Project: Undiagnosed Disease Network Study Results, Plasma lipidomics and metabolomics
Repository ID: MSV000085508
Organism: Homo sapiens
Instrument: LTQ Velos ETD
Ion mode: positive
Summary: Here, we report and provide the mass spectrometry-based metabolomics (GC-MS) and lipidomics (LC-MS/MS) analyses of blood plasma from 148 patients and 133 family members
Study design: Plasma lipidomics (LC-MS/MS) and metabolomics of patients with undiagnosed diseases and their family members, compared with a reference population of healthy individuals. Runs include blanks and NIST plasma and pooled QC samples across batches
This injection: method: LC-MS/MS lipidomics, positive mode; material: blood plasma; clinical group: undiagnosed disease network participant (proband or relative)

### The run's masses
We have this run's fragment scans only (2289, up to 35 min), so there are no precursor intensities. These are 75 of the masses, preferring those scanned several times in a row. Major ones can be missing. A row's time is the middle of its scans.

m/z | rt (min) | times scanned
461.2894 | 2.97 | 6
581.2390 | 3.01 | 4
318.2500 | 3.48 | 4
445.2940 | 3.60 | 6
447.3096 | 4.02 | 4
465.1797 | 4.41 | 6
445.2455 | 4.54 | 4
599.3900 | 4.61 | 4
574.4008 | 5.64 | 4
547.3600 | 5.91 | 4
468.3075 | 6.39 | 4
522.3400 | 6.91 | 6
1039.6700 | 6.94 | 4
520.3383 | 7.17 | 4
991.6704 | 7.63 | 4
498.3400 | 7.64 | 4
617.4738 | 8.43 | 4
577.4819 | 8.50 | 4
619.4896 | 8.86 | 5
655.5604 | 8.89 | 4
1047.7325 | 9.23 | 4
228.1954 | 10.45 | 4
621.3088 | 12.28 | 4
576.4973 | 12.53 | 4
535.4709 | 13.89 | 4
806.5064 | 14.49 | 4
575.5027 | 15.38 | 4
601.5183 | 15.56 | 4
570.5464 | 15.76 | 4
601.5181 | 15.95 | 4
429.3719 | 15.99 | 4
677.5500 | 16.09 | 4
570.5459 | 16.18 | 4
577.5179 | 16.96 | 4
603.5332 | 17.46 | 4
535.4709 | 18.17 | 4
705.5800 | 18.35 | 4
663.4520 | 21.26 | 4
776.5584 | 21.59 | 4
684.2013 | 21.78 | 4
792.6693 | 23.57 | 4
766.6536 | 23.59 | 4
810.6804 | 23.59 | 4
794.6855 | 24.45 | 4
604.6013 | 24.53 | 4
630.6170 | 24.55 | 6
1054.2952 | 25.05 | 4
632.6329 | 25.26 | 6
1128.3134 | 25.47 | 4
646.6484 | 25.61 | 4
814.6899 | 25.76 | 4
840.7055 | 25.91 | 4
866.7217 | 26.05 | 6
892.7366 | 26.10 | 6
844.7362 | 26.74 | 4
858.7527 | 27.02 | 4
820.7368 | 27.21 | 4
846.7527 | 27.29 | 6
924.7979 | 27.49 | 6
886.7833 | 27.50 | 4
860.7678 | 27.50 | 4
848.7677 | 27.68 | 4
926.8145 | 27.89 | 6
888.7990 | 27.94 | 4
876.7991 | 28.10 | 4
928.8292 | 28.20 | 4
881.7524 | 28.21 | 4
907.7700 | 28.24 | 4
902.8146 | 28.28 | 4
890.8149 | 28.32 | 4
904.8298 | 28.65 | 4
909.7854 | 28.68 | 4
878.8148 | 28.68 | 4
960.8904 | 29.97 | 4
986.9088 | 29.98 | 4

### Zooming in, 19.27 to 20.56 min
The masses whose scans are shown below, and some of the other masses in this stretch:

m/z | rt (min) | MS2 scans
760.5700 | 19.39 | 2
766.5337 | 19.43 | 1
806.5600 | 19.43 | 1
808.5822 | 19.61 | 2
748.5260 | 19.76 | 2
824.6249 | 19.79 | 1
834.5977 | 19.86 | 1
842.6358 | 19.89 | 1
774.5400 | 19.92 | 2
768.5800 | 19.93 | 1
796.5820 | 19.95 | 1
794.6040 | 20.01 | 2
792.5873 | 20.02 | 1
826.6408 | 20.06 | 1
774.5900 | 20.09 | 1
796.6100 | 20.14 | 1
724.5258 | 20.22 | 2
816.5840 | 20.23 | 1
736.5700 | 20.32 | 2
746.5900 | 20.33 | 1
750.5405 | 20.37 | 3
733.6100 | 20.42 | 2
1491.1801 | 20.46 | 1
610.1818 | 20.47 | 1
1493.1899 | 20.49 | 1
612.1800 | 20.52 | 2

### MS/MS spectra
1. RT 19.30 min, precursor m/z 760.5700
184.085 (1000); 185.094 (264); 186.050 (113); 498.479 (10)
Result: Ion formula probably C45H78NO8+. This scan alone may not settle the call. Some main peaks are unassigned, so the spectrum may be mixed.

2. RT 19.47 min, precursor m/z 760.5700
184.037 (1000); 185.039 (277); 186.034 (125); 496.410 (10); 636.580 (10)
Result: Ion formula probably C45H78NO8+.
Peak assignments:
  184.037 C8H8O5+•

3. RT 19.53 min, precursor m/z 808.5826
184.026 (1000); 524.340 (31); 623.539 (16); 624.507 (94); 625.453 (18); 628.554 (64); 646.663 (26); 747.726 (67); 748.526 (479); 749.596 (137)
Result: Ion formula probably C46H83NO8P+.

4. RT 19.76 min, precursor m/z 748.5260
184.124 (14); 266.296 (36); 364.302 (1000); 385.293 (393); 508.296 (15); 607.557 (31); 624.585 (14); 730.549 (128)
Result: Ion formula probably C43H75NO7P+. This scan alone may not settle the call.

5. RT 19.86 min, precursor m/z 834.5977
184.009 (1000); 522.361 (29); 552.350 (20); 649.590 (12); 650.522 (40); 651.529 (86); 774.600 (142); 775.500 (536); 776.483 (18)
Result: Ion formula probably C48H85NO8P+. This scan alone may not settle the call.

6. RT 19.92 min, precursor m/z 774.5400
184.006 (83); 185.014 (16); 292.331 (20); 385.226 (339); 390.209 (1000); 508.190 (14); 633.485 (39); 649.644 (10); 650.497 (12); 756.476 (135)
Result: The ion is C45H77NO7P+. (p = 0.97) Likely class: Glycerophospholipids. This scan alone may not settle the call.

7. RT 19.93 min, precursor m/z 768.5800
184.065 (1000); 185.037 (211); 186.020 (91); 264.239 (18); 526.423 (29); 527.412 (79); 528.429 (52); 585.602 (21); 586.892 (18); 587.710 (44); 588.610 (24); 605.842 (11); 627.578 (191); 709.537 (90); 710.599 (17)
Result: Ion formula probably C44H81NO7P+. What was isolated is the M+2 isotope of that ion. (p = 0.50)

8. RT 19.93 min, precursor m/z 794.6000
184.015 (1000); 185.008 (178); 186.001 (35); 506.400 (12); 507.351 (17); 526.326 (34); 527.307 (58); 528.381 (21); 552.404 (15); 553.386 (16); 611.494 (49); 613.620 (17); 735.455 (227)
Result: Ion formula probably C46H85NO7P+. This scan alone may not settle the call. (p = 0.71).
Peak assignments:
  184.015 C7H7NO3P+

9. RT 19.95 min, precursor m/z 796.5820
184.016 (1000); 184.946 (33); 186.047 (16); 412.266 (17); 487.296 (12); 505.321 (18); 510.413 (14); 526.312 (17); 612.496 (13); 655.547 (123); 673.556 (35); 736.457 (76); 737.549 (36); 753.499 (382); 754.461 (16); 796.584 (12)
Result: Ion formula probably C45H83NO8P+.
Peak assignments:
  184.016 C7H7NO3P+
  796.584 precursor

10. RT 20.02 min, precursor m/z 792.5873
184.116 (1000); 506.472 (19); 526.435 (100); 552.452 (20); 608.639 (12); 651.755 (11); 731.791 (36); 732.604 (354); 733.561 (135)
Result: Ion formula probably C46H83NO7P+. Some main peaks are unassigned, so the spectrum may be mixed.

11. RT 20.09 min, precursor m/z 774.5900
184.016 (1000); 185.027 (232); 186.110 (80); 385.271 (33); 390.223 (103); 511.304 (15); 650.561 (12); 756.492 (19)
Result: Ion formula probably C43H83NO8P+. What was isolated is the M+2 isotope of that ion. (p = 0.52)

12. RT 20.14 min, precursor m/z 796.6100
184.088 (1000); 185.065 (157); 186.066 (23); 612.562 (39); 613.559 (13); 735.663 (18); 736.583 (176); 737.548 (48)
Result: Ion formula probably C46H85NO7P+. What was isolated is the M+2 isotope of that ion. (p = 0.64)

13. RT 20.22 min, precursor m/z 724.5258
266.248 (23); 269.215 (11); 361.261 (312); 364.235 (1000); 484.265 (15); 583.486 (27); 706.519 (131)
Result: Ion formula probably C41H75NO7P+. This scan alone may not settle the call.

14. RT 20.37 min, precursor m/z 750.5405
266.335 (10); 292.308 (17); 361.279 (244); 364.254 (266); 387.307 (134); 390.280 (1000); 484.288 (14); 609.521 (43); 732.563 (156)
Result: The ion is C43H77NO7P+. (p = 0.98). Likely class: Glycerophospholipids. This scan alone may not settle the call.
Peak assignments:
  390.280 C27H36NO+

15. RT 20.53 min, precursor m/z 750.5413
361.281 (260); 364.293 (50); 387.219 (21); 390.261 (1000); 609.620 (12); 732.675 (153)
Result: Ion formula probably C43H77NO7P+.

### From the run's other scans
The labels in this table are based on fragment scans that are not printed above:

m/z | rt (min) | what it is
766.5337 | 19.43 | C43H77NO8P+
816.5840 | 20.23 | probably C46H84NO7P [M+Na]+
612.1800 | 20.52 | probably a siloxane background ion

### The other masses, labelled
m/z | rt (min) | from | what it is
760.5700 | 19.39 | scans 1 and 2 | tentatively C45H78NO8+ (the spectrum may be mixed)
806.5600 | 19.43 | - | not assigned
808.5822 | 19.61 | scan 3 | tentatively C46H83NO8P+
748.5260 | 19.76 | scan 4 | tentatively C43H75NO7P+
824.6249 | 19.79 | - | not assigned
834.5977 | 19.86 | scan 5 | tentatively C48H85NO8P+
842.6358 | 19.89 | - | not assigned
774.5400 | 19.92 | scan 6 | probably C45H77NO7P+
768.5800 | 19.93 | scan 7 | perhaps an isotope peak of C44H81NO7P+
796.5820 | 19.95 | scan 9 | tentatively C45H83NO8P+
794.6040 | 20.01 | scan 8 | tentatively C46H85NO7P+
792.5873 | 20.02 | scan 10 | tentatively C46H83NO7P+ (the spectrum may be mixed)
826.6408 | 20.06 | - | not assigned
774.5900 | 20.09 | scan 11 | perhaps an isotope peak of C43H83NO8P+
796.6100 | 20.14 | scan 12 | perhaps an isotope peak of C46H85NO7P+
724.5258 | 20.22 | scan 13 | tentatively C41H75NO7P+
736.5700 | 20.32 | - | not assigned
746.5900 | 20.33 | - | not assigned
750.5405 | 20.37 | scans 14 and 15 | probably C43H77NO7P+
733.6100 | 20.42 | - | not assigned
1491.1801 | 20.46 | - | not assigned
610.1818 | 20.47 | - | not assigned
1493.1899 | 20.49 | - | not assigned